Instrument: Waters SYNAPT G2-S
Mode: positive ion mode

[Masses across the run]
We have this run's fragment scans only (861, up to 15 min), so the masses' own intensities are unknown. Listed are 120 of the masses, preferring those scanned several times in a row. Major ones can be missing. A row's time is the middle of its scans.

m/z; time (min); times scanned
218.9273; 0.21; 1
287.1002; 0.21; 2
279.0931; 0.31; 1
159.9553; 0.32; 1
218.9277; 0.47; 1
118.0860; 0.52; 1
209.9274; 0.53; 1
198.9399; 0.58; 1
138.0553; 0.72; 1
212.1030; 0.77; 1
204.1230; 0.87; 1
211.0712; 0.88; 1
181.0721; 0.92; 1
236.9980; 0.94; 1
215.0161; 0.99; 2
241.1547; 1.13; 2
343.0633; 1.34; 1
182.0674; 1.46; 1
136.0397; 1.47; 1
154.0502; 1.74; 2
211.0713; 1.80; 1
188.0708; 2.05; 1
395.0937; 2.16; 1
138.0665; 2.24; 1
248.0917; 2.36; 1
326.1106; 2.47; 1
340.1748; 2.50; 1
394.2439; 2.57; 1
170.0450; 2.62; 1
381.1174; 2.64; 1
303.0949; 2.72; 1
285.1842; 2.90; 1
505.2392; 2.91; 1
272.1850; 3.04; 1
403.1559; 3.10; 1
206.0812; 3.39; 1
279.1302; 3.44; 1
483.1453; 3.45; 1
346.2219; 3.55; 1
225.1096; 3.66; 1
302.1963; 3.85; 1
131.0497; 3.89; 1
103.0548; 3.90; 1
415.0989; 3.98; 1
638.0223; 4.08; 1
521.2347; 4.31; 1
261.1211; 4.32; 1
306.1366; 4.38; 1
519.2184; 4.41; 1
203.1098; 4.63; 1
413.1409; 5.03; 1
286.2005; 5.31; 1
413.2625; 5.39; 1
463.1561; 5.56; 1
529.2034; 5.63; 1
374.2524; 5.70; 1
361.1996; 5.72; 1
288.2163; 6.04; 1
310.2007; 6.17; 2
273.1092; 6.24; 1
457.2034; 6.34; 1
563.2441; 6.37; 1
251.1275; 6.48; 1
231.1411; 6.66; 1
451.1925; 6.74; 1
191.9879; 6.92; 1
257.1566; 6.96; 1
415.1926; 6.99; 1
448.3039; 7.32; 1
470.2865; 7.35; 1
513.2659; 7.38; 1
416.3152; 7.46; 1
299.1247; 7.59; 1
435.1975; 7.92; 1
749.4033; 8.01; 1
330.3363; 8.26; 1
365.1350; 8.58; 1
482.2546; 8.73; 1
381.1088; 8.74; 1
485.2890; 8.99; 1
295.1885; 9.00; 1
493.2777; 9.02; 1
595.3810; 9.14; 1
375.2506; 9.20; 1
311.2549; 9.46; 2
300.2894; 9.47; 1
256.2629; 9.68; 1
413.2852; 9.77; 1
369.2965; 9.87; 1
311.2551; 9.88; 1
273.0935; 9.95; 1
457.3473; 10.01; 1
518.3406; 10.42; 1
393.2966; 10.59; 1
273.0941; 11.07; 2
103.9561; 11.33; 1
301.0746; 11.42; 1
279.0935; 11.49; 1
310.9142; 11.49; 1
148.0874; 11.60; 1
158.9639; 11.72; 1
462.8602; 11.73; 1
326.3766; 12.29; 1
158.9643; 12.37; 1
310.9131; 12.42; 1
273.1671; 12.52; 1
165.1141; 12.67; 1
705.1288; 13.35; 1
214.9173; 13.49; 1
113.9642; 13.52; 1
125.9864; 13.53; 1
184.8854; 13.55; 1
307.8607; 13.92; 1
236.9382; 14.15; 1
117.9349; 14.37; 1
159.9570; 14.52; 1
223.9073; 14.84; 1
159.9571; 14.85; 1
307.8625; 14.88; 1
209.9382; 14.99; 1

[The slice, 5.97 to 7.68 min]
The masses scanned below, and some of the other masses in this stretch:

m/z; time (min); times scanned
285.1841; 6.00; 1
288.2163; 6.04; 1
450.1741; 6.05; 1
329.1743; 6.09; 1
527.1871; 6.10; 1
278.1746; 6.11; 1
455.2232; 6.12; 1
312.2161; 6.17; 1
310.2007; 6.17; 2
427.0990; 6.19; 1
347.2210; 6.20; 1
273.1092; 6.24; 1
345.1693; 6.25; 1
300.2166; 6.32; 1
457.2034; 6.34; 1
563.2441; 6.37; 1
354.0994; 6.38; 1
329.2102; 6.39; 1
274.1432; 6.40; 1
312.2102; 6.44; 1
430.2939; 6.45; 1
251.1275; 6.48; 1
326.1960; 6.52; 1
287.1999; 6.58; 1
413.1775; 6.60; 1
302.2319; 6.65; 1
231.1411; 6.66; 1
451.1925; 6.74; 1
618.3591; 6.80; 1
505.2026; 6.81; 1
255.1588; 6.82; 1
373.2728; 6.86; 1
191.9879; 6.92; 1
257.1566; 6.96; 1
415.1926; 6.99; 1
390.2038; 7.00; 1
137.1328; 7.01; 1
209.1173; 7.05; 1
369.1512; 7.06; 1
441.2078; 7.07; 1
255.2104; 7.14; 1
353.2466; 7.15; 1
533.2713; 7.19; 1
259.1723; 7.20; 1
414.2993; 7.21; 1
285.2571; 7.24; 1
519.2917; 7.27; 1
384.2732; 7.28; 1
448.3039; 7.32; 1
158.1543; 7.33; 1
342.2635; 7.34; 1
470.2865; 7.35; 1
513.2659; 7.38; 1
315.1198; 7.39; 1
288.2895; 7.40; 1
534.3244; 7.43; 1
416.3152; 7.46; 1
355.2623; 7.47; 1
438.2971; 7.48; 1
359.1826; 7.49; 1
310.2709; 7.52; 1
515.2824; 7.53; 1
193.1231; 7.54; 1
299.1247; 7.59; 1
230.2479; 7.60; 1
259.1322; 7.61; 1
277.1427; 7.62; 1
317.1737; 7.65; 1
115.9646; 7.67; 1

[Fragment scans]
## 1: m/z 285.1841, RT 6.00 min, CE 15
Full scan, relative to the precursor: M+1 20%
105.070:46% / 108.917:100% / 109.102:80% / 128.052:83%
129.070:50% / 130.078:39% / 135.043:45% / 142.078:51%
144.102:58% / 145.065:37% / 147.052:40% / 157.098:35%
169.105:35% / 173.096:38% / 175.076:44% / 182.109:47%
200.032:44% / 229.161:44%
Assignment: Composition C19H25O2+; not identified further. This scan alone may not settle the call. Some main peaks are unassigned, so the spectrum may be mixed.

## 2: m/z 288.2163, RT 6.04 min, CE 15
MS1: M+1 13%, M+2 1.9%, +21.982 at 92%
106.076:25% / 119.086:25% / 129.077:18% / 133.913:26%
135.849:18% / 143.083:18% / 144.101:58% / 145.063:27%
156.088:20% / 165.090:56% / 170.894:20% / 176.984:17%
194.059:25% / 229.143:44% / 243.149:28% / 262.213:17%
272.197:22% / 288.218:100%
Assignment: Neutral losses: C3H9N to 229.143. Tentative composition C15H30NO4+. This scan alone may not settle the call. Some main peaks are unassigned, so the spectrum may be mixed.

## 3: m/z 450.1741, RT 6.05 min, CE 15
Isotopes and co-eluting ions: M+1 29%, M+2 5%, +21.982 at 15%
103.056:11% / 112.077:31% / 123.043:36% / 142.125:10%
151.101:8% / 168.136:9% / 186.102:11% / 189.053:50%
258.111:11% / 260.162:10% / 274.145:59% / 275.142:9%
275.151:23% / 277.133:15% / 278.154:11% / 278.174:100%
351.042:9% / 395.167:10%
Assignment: Neutral losses: C6H8O6 to 274.145. Composition C22H28NO9+; not identified further. This scan alone may not settle the call. (p = 0.90)

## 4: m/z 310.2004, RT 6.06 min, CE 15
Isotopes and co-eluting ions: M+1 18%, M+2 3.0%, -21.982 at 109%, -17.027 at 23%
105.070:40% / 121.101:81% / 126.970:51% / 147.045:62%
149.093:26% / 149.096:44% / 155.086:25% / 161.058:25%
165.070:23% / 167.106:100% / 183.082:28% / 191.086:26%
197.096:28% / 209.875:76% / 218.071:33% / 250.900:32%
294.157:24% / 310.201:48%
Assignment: Fragments: 167.106 C10H15O2+, 147.045 C9H7O2+, 121.101 C9H13+. Tentative composition C17H28NO4+.

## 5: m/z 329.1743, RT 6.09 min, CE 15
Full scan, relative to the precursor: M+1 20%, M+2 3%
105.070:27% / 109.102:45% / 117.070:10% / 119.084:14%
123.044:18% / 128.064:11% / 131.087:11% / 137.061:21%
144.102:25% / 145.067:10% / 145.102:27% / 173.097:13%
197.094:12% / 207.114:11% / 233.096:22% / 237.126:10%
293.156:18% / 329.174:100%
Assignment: Fragments: 145.102 C11H13+, 109.102 C8H13+, 105.070 C8H9+. Tentative composition C20H25O4+. (p = 0.85).
Possible structures for C20H24O4 [M+H]+ (probability): Crocetin, CC(C=CC=C(C)C(=O)O)=CC=CC=C(C)C=CC=C(C)C(=O)O 17%; something else 83%

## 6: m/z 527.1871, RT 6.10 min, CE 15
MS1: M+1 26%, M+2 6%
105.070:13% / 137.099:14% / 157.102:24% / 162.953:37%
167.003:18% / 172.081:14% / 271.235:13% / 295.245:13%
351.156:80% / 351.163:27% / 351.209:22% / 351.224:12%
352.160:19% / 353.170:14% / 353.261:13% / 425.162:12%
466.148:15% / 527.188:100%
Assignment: Neutral losses: C6H8O6 to 351.156. Tentative composition C26H32NaO10+. This scan alone may not settle the call.

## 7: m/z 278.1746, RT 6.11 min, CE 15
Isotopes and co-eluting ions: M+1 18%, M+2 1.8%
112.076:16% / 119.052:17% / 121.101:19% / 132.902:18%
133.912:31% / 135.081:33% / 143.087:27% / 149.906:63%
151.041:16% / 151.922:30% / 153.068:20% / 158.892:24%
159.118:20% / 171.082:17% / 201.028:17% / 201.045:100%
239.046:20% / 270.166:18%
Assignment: Tentative composition C16H24NO3+. This scan alone may not settle the call. Some main peaks are unassigned, so the spectrum may be mixed.

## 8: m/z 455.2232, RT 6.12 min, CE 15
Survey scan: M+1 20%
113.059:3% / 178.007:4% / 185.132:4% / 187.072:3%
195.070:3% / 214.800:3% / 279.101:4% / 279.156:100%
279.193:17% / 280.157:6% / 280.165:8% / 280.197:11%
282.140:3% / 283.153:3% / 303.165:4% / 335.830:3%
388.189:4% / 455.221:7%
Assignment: Neutral losses: C6H8O6 to 279.193. C21H36NaO9+; most likely C21H36O9 as [M+Na]+. No structure assigned. This scan alone may not settle the call. (p = 0.72)

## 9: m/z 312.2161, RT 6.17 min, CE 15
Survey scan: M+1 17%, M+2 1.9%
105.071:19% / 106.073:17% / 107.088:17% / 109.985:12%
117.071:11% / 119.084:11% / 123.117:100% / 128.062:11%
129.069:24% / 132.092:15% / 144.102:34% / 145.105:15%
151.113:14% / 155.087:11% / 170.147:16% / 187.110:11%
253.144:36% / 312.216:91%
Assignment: Neutral losses: C3H9N to 253.144. Assigned ions: 253.144 C14H21O4+, 123.117 C9H15+. Tentative composition C17H30NO4+. (p = 0.57)

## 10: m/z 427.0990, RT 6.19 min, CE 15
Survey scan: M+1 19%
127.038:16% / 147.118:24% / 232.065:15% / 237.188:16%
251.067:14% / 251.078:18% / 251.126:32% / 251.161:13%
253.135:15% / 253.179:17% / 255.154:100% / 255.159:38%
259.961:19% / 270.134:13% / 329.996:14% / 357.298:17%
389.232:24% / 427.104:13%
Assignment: Neutral losses: C6H8O6 to 251.067. By mass alone: 147.118 C11H15+.

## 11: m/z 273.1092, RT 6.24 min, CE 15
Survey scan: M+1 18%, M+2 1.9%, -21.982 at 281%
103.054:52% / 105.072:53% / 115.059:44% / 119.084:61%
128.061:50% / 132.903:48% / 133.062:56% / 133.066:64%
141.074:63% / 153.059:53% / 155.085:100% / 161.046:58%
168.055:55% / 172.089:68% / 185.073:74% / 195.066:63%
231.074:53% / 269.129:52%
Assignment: Composition C14H18NaO4+; not identified further. This ion alone may not settle the call. Some main peaks are unassigned, so the spectrum may be mixed.

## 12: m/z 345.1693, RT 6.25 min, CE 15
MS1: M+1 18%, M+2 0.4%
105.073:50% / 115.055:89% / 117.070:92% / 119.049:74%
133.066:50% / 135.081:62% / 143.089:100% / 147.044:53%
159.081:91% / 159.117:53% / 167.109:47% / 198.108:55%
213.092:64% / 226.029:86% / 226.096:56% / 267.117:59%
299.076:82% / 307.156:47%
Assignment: Fragment formulas: 213.092 C14H13O2+, 159.081 C11H11O+, 135.081 C9H11O+, 119.049 C8H7O+, 117.070 C9H9+, 115.055 C9H7+. Tentative composition C20H25O5+. Some main peaks are unassigned, so the spectrum may be mixed.

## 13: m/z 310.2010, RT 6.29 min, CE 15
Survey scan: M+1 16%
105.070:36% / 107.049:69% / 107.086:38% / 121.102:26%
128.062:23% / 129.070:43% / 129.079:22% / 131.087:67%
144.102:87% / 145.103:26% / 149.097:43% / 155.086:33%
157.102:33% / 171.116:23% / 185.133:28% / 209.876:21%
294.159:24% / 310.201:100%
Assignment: Assigned product ions: 144.102 C7H14NO2+, 131.087 C10H11+, 107.049 C7H7O+. A weak lead: CAR 10:3, C17H27NO4, [M+H]+. (p = 0.66)

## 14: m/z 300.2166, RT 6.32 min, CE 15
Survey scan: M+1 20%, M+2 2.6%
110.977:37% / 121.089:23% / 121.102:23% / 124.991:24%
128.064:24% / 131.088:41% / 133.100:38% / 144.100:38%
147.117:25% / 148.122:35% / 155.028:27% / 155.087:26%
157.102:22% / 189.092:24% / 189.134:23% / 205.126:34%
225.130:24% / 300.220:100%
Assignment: Tentative composition C16H30NO4+. This scan alone may not settle the call. Some main peaks are unassigned, so the spectrum may be mixed.

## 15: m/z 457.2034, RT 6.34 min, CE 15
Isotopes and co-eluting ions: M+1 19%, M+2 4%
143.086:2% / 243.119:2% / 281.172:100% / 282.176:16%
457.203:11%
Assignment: Reads as metal adduct ion. (p = 0.64)

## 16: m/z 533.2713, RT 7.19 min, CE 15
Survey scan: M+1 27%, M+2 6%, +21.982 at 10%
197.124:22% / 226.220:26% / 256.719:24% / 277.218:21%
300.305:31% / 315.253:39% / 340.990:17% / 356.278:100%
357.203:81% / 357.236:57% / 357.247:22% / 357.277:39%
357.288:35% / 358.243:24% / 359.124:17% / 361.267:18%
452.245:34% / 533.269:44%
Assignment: Tentative composition C27H42NaO9+. This scan alone may not settle the call.

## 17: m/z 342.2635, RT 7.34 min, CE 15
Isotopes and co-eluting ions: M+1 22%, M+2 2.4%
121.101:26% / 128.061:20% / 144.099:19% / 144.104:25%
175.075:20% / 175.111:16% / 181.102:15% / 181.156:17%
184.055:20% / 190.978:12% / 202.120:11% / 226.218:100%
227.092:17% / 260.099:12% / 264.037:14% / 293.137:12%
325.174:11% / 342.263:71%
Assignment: Tentative composition C19H36NO4+. This scan alone may not settle the call. (p = 0.76)

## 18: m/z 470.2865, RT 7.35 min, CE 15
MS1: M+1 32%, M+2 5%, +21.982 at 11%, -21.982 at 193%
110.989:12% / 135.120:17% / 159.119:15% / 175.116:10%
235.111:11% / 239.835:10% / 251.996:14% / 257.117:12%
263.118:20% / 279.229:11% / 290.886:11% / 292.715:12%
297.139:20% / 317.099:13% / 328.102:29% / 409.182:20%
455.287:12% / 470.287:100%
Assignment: Tentative composition C26H41NNaO5+. This scan alone may not settle the call. Some main peaks are unassigned, so the spectrum may be mixed.

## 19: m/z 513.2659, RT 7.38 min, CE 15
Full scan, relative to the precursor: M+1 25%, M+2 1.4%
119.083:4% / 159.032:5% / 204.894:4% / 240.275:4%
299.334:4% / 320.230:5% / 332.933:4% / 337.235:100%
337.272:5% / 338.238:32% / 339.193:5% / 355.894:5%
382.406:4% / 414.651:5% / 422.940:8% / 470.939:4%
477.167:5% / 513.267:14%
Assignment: Neutral losses: C6H8O6 to 337.235. C24H42NaO10+; most likely C24H42O10 as [M+Na]+. No structure assigned. This scan alone may not settle the call. (p = 0.74).
Possible structures for C24H42O10 [M+Na]+ (probability): 10-Hydroxy-octadec-12Z-enoate-9-glucuronide, CCCCCC=CCC(O)C(CCCCCCCC(=O)O)OC1OC(C(=O)O)C(O)C(O)C1O 6%; 9-Hydroxy-10-O-glucuronoside-12Z-octadecenoate, CCCCCC=CCC(OC1OC(C(=O)O)C(O)C(O)C1O)C(O)CCCCCCCC(=O)O 5%; 12-Hydroxy-13-O-glucuronoside-octadec-9Z-enoate, CCCCCC(O)C(CC=CCCCCCCCC(=O)O)OC1OC(C(=O)O)C(O)C(O)C1O 4%; 12-O-Glucuronoside-13-hydroxyoctadec-9Z-enoate, CCCCCC(OC1OC(C(=O)O)C(O)C(O)C1O)C(O)CC=CCCCCCCCC(=O)O 4%; something else 81%

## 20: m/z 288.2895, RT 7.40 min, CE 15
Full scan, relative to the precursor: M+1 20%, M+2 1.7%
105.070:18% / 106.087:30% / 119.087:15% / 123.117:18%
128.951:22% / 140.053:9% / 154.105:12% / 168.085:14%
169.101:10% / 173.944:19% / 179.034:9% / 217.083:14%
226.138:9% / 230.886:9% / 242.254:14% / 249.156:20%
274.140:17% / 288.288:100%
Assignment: Peaks explained: 123.117 C9H15+, 106.087 C4H12NO2+. Tentative composition C17H38NO2+.

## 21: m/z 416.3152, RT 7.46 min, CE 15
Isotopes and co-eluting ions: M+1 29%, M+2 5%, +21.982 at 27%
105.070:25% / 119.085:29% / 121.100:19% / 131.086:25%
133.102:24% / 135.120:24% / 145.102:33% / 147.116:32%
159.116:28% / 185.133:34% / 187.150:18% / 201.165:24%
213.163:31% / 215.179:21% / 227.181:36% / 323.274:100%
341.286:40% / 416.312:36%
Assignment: Neutral losses: C2H5NO2 to 341.286. Fragment formulas: 341.286 C24H37O+, 323.274 C24H35+, 227.181 C17H23+, 185.133 C14H17+. [M+H-H2O]+ of C26H43NO4; probably Glycolithocholic acid, CC(CCC(=O)NCC(=O)O)C1CCC2C3CCC4CC(O)CCC4(C)C3CCC12C or a near isomer. (p = 0.79).
Possible structures for C26H43NO4 [M+H-H2O]+ (probability): Glycolithocholic acid, CC(CCC(=O)NCC(=O)O)C1CCC2C3CCC4CC(O)CCC4(C)C3CCC12C 17%; something else 83%

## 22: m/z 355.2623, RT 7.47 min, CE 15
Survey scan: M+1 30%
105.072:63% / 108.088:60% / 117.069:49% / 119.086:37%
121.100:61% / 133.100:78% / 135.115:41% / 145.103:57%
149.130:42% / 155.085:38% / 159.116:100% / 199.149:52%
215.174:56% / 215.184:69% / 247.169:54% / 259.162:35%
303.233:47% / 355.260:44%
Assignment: Peaks explained: 247.169 C16H23O2+, 159.116 C12H15+, 133.100 C10H13+, 121.100 C9H13+. Tentative composition C24H35O2+. Some main peaks are unassigned, so the spectrum may be mixed.

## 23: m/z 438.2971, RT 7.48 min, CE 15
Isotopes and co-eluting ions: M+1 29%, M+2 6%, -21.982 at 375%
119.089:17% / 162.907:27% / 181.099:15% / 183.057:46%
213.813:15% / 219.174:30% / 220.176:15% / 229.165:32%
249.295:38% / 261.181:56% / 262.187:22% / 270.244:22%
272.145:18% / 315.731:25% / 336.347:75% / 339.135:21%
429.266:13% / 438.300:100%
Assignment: Composition C26H41NNaO3+; not identified further. This ion alone may not settle the call. Some main peaks are unassigned, so the spectrum may be mixed.

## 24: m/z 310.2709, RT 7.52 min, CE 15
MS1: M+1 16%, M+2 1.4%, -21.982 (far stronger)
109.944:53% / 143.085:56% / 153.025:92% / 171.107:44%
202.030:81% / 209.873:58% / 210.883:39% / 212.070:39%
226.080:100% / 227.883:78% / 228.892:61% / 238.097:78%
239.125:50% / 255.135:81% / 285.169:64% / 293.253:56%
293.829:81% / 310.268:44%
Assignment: Tentative composition C17H37NNaO2+. This ion alone may not settle the call. Some main peaks are unassigned, so the spectrum may be mixed.

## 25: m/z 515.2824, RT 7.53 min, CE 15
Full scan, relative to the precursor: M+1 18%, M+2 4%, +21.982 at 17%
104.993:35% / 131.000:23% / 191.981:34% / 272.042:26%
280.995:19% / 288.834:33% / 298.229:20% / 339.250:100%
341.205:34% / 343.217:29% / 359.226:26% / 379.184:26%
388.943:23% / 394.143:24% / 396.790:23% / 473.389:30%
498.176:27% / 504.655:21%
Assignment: Neutral losses: C6H8O6 to 339.250.

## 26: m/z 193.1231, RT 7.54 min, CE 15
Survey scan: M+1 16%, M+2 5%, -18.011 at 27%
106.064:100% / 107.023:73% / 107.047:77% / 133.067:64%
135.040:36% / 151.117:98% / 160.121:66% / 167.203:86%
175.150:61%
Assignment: Tentative composition C12H17O2+. Possibly formed in the source. Some main peaks are unassigned, so the spectrum may be mixed.

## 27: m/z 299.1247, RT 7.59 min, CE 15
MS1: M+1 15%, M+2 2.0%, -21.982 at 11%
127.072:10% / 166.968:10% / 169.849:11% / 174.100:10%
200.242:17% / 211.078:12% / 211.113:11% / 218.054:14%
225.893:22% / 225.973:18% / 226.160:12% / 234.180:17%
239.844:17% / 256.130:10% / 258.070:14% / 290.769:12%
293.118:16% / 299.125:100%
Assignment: Tentative composition C16H20NaO4+. This ion alone may not settle the call. Some main peaks are unassigned, so the spectrum may be mixed.

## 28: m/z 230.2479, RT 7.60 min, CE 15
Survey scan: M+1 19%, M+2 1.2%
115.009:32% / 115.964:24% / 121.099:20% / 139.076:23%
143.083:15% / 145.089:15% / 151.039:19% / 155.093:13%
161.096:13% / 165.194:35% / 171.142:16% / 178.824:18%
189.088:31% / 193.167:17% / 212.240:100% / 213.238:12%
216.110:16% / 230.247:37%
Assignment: Tentative composition C14H32NO+. This scan alone may not settle the call. Some main peaks are unassigned, so the spectrum may be mixed.

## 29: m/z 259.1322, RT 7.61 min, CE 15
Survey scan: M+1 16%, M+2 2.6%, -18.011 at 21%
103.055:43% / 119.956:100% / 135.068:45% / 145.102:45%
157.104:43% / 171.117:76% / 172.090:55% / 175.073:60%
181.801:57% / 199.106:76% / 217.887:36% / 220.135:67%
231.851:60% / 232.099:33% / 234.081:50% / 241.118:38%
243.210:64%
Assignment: Tentative composition C16H19O3+. This scan alone may not settle the call. Some main peaks are unassigned, so the spectrum may be mixed.

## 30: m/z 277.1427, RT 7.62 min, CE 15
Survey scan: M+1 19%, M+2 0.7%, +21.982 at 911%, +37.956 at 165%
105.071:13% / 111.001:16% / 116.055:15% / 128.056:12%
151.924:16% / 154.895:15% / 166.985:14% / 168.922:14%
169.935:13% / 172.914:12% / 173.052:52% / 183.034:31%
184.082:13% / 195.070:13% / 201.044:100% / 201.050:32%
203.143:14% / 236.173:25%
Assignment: Neutral losses: C2H2O3 to 203.143. Composition C16H21O4+; not identified further. This scan alone may not settle the call. Some main peaks are unassigned, so the spectrum may be mixed.

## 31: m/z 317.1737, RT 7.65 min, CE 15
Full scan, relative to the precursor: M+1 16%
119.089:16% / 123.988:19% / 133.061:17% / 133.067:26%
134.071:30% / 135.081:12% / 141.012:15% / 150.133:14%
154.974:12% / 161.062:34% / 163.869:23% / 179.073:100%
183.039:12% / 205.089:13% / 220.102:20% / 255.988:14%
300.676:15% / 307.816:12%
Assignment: Tentative composition C19H25O4+. This scan alone may not settle the call. Some main peaks are unassigned, so the spectrum may be mixed.

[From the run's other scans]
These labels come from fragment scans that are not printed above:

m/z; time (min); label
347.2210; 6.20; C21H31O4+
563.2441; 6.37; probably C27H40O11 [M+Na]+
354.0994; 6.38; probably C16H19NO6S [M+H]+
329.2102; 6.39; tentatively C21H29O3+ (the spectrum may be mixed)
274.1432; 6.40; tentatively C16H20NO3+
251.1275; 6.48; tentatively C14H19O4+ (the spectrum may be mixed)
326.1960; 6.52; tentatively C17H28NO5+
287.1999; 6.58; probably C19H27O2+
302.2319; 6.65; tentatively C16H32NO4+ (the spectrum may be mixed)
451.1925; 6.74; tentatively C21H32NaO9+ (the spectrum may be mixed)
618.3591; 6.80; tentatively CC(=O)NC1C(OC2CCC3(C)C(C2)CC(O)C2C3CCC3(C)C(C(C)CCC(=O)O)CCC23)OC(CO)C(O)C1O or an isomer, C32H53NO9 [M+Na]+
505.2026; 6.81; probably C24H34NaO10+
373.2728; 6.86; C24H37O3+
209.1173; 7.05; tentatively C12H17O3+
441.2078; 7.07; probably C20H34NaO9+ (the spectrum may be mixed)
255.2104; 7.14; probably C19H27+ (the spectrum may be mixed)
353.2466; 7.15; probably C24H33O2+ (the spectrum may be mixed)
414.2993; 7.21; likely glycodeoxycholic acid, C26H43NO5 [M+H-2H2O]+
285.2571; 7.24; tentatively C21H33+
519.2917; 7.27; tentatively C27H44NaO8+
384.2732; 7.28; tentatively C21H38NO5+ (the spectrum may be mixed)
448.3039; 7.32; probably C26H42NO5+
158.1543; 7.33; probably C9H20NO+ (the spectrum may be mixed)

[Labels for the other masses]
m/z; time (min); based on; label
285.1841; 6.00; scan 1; probably C19H25O2+ (the spectrum may be mixed)
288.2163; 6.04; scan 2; tentatively C15H30NO4+ (the spectrum may be mixed)
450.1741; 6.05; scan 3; probably C22H28NO9+
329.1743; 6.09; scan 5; tentatively C20H25O4+
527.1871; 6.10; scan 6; tentatively C26H32NaO10+
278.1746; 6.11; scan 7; tentatively C16H24NO3+ (the spectrum may be mixed)
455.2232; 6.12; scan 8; probably C21H36O9 [M+Na]+
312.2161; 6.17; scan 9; tentatively C17H30NO4+
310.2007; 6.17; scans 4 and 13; tentatively CAR 10:3, C17H27NO4 [M+H]+
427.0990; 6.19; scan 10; unassigned
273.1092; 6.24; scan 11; probably C14H18NaO4+ (the spectrum may be mixed)
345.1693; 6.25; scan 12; tentatively C20H25O5+ (the spectrum may be mixed)
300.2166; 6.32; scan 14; tentatively C16H30NO4+ (the spectrum may be mixed)
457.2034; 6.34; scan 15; probably a metal adduct ion
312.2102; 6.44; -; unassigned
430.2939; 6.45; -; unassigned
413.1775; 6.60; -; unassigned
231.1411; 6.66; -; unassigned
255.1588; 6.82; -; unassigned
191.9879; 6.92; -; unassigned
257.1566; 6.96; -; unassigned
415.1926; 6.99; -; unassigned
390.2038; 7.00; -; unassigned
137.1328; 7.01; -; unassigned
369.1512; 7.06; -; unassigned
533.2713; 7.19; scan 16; tentatively C27H42NaO9+
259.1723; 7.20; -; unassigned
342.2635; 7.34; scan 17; tentatively C19H36NO4+
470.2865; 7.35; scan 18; tentatively C26H41NNaO5+ (the spectrum may be mixed)
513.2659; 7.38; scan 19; probably C24H42O10 [M+Na]+
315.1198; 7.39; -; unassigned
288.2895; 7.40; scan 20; tentatively C17H38NO2+
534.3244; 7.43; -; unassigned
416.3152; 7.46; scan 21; likely Glycolithocholic acid or an isomer, C26H43NO4 [M+H-H2O]+
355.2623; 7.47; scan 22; tentatively C24H35O2+ (the spectrum may be mixed)
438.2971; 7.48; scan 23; probably C26H41NNaO3+ (the spectrum may be mixed)
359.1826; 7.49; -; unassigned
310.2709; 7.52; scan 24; tentatively C17H37NNaO2+ (the spectrum may be mixed)
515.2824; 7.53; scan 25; unassigned
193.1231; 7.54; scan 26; tentatively C12H17O2+ (the spectrum may be mixed)
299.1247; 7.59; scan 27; tentatively C16H20NaO4+ (the spectrum may be mixed)
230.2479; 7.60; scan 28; tentatively C14H32NO+ (the spectrum may be mixed)
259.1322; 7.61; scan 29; tentatively C16H19O3+ (the spectrum may be mixed)
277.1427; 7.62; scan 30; probably C16H21O4+ (the spectrum may be mixed)
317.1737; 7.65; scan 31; tentatively C19H25O4+ (the spectrum may be mixed)
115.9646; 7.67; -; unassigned